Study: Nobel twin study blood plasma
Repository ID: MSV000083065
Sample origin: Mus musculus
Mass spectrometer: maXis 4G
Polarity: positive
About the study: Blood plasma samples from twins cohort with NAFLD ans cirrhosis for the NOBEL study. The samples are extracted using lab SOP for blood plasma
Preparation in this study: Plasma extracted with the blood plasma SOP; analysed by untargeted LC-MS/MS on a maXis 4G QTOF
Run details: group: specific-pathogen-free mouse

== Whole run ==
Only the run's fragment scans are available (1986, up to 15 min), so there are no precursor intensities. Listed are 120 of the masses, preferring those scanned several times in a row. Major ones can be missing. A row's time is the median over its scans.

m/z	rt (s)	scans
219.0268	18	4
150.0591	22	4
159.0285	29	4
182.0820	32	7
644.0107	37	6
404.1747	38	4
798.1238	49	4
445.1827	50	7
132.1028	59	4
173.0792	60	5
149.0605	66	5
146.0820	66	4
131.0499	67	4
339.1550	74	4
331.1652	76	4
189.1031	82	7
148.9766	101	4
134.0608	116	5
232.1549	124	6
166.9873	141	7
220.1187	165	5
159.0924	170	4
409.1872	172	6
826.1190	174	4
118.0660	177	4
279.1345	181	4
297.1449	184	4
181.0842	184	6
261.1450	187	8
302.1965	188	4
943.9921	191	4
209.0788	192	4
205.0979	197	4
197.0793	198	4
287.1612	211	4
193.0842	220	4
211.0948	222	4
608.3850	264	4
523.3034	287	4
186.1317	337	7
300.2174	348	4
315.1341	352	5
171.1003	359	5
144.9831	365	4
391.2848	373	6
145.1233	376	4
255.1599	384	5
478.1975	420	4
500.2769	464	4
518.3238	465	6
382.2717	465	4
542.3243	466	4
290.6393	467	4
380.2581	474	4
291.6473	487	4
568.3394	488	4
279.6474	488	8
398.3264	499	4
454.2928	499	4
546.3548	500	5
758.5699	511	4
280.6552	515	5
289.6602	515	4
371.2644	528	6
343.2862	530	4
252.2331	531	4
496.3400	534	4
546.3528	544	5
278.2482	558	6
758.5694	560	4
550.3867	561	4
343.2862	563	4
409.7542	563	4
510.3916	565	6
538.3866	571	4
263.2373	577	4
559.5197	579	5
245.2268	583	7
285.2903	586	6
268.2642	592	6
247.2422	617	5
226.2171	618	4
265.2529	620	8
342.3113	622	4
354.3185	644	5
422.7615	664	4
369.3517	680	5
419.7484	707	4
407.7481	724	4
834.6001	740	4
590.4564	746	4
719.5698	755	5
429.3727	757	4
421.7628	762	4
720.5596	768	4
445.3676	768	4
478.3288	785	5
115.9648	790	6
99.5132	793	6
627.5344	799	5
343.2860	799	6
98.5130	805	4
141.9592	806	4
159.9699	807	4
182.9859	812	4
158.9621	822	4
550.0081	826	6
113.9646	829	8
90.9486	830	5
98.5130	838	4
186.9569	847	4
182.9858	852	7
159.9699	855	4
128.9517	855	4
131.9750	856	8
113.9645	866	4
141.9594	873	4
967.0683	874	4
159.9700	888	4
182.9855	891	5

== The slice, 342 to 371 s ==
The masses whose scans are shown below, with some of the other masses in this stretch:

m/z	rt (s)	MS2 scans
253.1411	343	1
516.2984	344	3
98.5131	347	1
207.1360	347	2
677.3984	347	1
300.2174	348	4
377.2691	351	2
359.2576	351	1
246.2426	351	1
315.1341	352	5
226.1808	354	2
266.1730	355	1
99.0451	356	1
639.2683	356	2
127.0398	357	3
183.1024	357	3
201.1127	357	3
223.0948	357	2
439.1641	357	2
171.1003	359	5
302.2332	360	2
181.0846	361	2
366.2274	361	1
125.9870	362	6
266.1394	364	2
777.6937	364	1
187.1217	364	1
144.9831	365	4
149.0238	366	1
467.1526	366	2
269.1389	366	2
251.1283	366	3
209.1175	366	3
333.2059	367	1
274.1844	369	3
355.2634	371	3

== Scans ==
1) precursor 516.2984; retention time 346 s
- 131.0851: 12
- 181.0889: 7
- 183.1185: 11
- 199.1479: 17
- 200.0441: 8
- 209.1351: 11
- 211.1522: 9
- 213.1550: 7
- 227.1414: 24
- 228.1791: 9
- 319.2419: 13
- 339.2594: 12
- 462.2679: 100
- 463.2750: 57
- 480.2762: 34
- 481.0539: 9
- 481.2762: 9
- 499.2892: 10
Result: Ion formula C26H46NO7S+; adduct and structure open. (p = 1.00). Class: Steroids and steroid derivatives.
Ranked candidates for C26H45NO7S [M+H]+: Taurocholic acid, CC(CCC(=O)NCCS(=O)(=O)O)C1CCC2C3C(O)CC4CC(O)CCC4(C)C3CC(O)C12C (0.10) | taurohyocholic acid, CC(CCC(=O)NCCS(=O)(=O)O)C1CCC2C3C(O)C(O)C4CC(O)CCC4(C)C3CCC12C (0.09) | CC(CCC(=O)NCCS(=O)(=O)O)C1CCC2C3(O)CCC4CC(O)CCC4(C)C3CC(O)C12C (0.07) | CC(CCC(=O)NCCS(=O)(=O)O)C1CCC2C3CC(O)C4CC(O)CCC4(C)C3CC(O)C12C (0.05) | none of these (0.69)
Peak assignments: 463.2750 C23H43O7S+ (C3H3N lost) | 462.2679 C26H40NO4S+ (3 H2O lost) | 228.1791 C13H26NS+ | 211.1522 C13H23S+ | 183.1185 C14H15+

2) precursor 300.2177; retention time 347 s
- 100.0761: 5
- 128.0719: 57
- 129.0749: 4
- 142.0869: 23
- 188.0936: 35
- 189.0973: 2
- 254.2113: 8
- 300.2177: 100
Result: Likely formula C16H29NO4 ([M+H]+, ion C16H30NO4+). (p = 0.98). Class: Carboxylic acids and derivatives.
Ranked candidates for C16H29NO4 [M+H]+: 4-(2-ethylhexoxy)-4-oxo-2-pyrrolidin-1-ylbutanoic acid, CCCCC(CC)COC(=O)CC(C(=O)O)N1CCCC1 (0.16) | CCCCC(CC)COC(=O)CCN1CCCC1C(=O)O (in silico) (0.08) | none of these (0.76)
Peak assignments: 300.2177 C16H30NO4+ (precursor) | 188.0936 C8H14NO4+ (C8H16 lost) | 142.0869 C7H12NO2+ (C9H18O2 lost) | 128.0719 C6H10NO2+ (C10H20O2 lost) | 100.0761 C5H10NO+

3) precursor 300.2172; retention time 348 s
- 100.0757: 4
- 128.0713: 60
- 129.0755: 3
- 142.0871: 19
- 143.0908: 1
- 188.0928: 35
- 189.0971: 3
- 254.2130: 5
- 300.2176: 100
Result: Likely formula C16H29NO4 ([M+H]+, ion C16H30NO4+). (p = 0.99). Class: Carboxylic acids and derivatives.
Ranked candidates for C16H29NO4 [M+H]+: 4-(2-ethylhexoxy)-4-oxo-2-pyrrolidin-1-ylbutanoic acid, CCCCC(CC)COC(=O)CC(C(=O)O)N1CCCC1 (0.16) | CCCCC(CC)COC(=O)CCN1CCCC1C(=O)O (in silico) (0.08) | none of these (0.76)
Peak assignments: 300.2176 C16H30NO4+ (precursor) | 254.2130 C15H28NO2+ (CH2O2 lost) | 188.0928 C8H14NO4+ (C8H16 lost) | 142.0871 C7H12NO2+ (C9H18O2 lost) | 128.0713 C6H10NO2+ (C10H20O2 lost) | 100.0757 C5H10NO+

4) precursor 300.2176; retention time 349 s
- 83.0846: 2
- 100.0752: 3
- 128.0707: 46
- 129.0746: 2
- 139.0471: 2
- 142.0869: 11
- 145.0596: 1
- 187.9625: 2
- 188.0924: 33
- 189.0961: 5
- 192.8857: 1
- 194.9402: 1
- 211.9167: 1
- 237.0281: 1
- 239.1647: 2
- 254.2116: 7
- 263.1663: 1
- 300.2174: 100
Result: Likely formula C16H29NO4 ([M+H]+, ion C16H30NO4+). (p = 0.95). Class: Carboxylic acids and derivatives.
Ranked candidates for C16H29NO4 [M+H]+: 4-(2-ethylhexoxy)-4-oxo-2-pyrrolidin-1-ylbutanoic acid, CCCCC(CC)COC(=O)CC(C(=O)O)N1CCCC1 (0.16) | CCCCC(CC)COC(=O)CCN1CCCC1C(=O)O (in silico) (0.08) | none of these (0.76)
Peak assignments: 300.2174 C16H30NO4+ (precursor) | 254.2116 C15H28NO2+ (CH2O2 lost) | 188.0924 C8H14NO4+ (C8H16 lost) | 142.0869 C7H12NO2+ (C9H18O2 lost) | 128.0707 C6H10NO2+ (C10H20O2 lost)

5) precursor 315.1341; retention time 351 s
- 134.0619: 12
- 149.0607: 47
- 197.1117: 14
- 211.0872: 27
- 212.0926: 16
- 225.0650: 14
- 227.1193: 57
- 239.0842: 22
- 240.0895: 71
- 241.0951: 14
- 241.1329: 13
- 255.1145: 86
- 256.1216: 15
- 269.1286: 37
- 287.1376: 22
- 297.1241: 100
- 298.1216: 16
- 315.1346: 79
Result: Likely formula C17H18N2O4 ([M+H]+, ion C17H19N2O4+). (p = 0.79).
Ranked candidates for C17H18N2O4 [M+H]+: DMCM, CCc1c(C(=O)OC)ncc2[nH]c3cc(OC)c(OC)cc3c12 (0.36) | none of these (0.64)
Peak assignments: 315.1346 C17H19N2O4+ (precursor) | 297.1241 C17H17N2O3+ (H2O lost) | 269.1286 C16H17N2O2+ (CH2O2 lost) | 256.1216 C15H16N2O2+• | 255.1145 C15H15N2O2+ (C2H4O2 lost) | 240.0895 C14H12N2O2+• | 227.1193 C14H15N2O+ (C3H4O3 lost) | 212.0926 C10H14NO4+ (C7H5N lost) | 211.0872 C13H11N2O+ (C4H8O3 lost) | 149.0607 C9H9O2+ (C8H10N2O2 lost)

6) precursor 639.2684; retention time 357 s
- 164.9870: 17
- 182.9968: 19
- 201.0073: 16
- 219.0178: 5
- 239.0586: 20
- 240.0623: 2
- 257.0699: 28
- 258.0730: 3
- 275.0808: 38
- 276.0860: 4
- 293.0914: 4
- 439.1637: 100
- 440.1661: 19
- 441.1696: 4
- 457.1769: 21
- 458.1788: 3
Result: Best formula C35H37F3N2O6 as [M+H]+; not identified further.
Peak assignments: 439.1637 C25H22F3N2O2+ | 275.0808 C15H10F3N2+ | 239.0586 C14H9NO3+• | 164.9870 C4HF2NO4+•

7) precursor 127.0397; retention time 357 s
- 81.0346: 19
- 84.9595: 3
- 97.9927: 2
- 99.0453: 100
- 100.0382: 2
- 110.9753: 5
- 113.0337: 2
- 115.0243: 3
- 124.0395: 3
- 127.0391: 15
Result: Ion formula C6H7O3+; adduct and structure open. (p = 0.92).
Peak assignments: 127.0391 C6H7O3+ (precursor) | 99.0453 C5H7O2+ (CO lost) | 81.0346 C5H5O+ (CH2O2 lost)

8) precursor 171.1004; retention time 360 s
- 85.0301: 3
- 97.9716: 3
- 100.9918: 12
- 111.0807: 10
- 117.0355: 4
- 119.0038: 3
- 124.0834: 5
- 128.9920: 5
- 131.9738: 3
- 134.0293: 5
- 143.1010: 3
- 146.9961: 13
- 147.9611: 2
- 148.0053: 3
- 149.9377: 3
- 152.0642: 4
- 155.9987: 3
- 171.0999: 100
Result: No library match. No formula scored well. Losses from the precursor: C2H4O2 to 111.0807.

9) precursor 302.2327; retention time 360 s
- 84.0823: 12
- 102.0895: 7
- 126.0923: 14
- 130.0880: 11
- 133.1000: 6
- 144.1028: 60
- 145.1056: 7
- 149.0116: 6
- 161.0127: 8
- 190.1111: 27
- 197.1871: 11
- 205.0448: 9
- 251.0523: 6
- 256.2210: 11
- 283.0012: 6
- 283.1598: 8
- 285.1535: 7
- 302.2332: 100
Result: Ion formula probably C16H32NO4+.

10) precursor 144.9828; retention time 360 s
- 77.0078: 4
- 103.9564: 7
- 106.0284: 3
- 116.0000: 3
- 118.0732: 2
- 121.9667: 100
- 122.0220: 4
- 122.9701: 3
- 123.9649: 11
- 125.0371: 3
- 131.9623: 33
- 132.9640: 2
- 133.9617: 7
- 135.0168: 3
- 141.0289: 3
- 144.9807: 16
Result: Reads as chromium adduct ion (CrC2H7NO3+). A better scan would help confirm this. (p = 0.84)

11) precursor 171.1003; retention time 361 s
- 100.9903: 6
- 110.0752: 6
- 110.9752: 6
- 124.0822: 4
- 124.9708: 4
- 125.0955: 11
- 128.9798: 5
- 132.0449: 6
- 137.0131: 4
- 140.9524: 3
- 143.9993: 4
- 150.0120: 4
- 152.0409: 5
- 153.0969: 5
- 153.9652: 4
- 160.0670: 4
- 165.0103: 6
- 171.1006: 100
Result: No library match. No formula scored well. Losses from the precursor: CH2O2 to 125.0955.

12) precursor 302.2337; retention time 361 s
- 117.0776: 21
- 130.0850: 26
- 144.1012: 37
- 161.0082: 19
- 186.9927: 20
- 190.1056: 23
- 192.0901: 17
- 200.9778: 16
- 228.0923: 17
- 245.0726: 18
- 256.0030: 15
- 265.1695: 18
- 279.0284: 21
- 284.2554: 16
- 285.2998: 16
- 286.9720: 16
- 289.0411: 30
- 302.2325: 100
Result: Ion formula probably C16H32NO4+. A better scan would help confirm this. Much of the strong signal is not assigned to this ion.

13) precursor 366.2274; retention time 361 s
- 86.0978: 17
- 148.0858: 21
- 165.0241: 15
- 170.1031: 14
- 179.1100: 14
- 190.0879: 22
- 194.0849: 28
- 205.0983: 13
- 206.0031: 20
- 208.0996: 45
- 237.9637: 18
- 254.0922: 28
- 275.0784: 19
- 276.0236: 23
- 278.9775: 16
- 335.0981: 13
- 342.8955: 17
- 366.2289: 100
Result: Ion formula probably C20H32NO5+. Much of the strong signal is not assigned to this ion.

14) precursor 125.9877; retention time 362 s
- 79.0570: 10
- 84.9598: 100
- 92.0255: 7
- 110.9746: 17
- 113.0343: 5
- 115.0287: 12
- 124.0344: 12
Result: Likely inorganic or metal-containing ion. (p = 0.80)

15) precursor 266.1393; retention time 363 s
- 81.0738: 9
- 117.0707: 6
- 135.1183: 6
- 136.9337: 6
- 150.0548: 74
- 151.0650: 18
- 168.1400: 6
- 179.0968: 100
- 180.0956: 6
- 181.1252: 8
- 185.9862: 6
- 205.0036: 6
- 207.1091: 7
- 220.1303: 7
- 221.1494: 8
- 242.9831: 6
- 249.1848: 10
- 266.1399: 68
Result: Ion formula probably C14H20NO4+. A better scan would help confirm this.

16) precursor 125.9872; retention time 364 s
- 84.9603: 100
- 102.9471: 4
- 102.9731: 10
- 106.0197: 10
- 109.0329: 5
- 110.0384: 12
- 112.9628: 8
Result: Likely inorganic or metal-containing ion. A better scan would help confirm this. (p = 0.76)

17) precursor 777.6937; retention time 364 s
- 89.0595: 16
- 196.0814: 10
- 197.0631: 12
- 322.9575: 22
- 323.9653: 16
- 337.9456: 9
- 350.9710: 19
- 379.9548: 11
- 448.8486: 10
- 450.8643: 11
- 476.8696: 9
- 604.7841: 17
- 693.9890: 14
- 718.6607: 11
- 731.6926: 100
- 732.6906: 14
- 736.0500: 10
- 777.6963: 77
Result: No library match. No formula scored well. Losses from the precursor: CH2O2 to 731.6926. Low-mass fragments fit 89.0595 C4H9O2+.

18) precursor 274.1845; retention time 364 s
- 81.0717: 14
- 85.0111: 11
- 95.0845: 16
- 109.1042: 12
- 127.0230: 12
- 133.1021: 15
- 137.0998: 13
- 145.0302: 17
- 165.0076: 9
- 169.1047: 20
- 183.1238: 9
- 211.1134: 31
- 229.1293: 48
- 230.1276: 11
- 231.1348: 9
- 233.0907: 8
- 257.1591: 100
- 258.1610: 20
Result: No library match. No formula scored well. Losses from the precursor: NH3 to 257.1591.

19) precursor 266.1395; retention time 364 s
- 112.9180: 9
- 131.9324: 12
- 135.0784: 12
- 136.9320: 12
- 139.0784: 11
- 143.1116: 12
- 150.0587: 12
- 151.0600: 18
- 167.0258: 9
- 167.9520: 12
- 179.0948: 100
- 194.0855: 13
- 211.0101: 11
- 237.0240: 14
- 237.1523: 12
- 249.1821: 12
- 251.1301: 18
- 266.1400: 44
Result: Ion formula probably C14H20NO4+.

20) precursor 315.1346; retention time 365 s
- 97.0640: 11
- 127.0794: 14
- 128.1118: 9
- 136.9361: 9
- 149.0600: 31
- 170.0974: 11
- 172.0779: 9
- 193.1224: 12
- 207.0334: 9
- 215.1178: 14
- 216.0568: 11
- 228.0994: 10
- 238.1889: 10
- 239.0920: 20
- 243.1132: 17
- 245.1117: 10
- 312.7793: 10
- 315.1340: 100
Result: Ion formula probably C17H19N2O4+. A better scan would help confirm this.

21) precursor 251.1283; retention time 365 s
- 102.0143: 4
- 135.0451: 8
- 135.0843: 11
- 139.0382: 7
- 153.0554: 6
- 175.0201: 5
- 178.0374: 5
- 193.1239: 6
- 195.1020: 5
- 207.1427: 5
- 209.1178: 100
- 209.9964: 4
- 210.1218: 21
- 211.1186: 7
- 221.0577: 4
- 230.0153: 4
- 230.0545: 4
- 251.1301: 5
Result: Likely formula C14H18O4 ([M+H]+, ion C14H19O4+). (p = 0.74).
Peak assignments: 251.1301 C14H19O4+ (precursor) | 209.1178 C12H17O3+ (C2H2O lost) | 195.1020 C11H15O3+ (C3H4O lost) | 193.1239 C12H17O2+ (C2H2O2 lost) | 153.0554 C8H9O3+ (C6H10O lost) | 135.0451 C8H7O2+ (C6H12O2 lost)

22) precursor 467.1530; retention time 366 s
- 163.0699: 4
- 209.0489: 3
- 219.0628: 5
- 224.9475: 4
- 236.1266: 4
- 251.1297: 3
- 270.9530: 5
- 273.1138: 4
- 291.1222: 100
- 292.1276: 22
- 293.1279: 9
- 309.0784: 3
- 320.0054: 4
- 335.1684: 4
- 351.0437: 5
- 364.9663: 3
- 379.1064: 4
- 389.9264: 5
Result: Ion formula probably C20H28NaO11+. (p = 0.80).
Peak assignments: 291.1222 C14H20NaO5+ (C6H8O6 lost) | 273.1138 C16H17O4+ | 219.0628 C10H12NaO4+

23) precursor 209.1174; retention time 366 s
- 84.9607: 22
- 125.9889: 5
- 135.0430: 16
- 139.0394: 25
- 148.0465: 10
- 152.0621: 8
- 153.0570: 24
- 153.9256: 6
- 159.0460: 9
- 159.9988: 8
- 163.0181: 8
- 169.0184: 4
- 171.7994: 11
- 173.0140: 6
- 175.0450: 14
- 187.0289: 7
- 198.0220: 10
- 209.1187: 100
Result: Ion formula C12H17O3+; adduct and structure open.

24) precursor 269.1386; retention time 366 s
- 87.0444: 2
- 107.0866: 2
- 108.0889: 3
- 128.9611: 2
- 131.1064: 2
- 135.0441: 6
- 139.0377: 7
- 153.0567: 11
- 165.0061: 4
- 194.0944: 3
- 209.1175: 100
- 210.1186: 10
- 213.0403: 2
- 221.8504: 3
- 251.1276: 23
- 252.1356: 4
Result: Ion formula C14H21O5+; adduct and structure open. This ion alone may not settle the call. (p = 0.97).
Peak assignments: 209.1175 C12H17O3+ (C2H4O2 lost) | 135.0441 C8H7O2+ (C6H14O3 lost)

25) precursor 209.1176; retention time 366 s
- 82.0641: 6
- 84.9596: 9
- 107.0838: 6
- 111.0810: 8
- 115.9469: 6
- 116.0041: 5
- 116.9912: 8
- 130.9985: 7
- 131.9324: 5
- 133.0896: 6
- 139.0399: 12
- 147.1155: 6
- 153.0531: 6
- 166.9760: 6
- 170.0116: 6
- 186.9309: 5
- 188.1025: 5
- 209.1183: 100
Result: Ion formula probably C12H17O3+.

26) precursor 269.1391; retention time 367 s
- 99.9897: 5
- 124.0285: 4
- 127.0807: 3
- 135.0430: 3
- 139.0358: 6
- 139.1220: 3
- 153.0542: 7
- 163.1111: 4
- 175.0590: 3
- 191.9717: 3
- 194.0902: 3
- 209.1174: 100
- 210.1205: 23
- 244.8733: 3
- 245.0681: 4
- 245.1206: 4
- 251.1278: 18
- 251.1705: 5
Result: Ion formula C14H21O5+; adduct and structure open. This ion alone may not settle the call. (p = 0.93).
Peak assignments: 251.1278 C14H19O4+ (H2O lost) | 209.1174 C12H17O3+ (C2H4O2 lost)

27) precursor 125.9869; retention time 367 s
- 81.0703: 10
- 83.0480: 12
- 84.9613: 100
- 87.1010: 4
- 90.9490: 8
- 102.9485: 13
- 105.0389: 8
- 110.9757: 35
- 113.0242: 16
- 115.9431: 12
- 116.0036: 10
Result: Likely inorganic or metal-containing ion. A better scan would help confirm this. (p = 0.76)

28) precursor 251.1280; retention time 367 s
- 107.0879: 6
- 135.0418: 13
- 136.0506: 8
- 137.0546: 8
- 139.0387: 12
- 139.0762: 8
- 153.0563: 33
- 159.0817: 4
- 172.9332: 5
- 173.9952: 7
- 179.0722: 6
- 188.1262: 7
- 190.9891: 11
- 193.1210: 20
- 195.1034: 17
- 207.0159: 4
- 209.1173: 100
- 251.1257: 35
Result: Ion formula probably C14H19O4+. (p = 0.83).
Ranked candidates: CCCCCc1oc(CCC(=O)O)c(C(=O)O)c1C as [M+H-H2O]+ (0.10) | (7-methoxy-2,2-dimethyl-3,4-dihydrochromen-5-yl) acetate, COc1cc(OC(C)=O)c2c(c1)OC(C)(C)CC2 as [M+H]+ (0.07) | Trichorin B, COc1ccc(C=C(C)C)c(OC(C)=O)c1OC as [M+H]+ (0.06) | none of these (0.77)
Peak assignments: 209.1173 C12H17O3+ (C2H2O lost) | 195.1034 C11H15O3+ (C3H4O lost) | 179.0722 C10H11O3+ (C4H8O lost) | 159.0817 C11H11O+ (C3H8O3 lost) | 153.0563 C8H9O3+ (C6H10O lost) | 139.0762 C8H11O2+ (C6H8O2 lost)

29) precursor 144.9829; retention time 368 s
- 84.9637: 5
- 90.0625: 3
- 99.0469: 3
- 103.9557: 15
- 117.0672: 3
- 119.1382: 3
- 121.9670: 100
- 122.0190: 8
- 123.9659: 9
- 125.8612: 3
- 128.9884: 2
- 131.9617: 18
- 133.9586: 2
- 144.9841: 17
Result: Likely inorganic or metal-containing ion. (p = 0.80)

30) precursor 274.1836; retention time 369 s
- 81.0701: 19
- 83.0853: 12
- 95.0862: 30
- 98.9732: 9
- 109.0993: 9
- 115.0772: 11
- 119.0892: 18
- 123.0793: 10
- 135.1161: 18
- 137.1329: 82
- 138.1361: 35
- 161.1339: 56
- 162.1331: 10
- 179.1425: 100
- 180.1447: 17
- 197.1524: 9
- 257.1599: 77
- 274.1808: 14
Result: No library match. No formula scored well. Low-mass fragments fit 137.1329 C10H17+, 95.0862 C7H11+, 83.0853 C6H11+, 81.0701 C6H9+.

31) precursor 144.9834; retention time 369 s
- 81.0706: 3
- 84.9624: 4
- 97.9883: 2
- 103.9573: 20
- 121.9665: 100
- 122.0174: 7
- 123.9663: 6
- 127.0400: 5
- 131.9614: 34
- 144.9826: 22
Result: Reads as chromium adduct ion (CrC2H7NO3+). (p = 0.86)

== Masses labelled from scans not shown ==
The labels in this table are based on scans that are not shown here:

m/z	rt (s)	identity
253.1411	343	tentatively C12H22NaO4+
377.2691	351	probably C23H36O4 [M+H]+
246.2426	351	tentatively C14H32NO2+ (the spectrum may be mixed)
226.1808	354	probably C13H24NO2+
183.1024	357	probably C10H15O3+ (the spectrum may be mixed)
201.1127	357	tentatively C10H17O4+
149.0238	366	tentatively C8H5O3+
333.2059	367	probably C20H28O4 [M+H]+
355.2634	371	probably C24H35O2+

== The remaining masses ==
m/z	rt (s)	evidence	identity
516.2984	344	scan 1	C26H46NO7S+
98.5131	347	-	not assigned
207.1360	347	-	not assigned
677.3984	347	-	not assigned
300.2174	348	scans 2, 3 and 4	probably C16H29NO4 [M+H]+
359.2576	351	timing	probably [M+H-H2O]+ of the molecule that gives 377.2691 (C23H36O4)
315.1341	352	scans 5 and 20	probably C17H18N2O4 [M+H]+
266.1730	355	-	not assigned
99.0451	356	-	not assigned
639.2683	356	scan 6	probably C35H37F3N2O6 [M+H]+
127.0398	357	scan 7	C6H7O3+
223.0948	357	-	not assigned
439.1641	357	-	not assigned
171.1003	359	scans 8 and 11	not assigned
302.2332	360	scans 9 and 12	tentatively C16H32NO4+
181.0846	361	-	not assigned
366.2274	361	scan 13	tentatively C20H32NO5+ (the spectrum may be mixed)
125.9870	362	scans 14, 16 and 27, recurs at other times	probably an inorganic or metal-containing ion (perhaps background, or a peak's tail)
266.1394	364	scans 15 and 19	tentatively C14H20NO4+
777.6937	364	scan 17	not assigned
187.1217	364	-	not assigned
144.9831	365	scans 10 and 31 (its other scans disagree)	probably a chromium adduct ion
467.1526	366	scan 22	tentatively C20H28NaO11+
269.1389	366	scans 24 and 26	probably C14H21O5+
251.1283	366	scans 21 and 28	probably C14H18O4 [M+H]+
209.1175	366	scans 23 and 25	probably C12H17O3+
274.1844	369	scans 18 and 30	not assigned

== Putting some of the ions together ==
- At 351 s, 2 masses probably come from one molecule, C23H36O4: 377.2691 [M+H]+ and 359.2576 [M+H-H2O]+.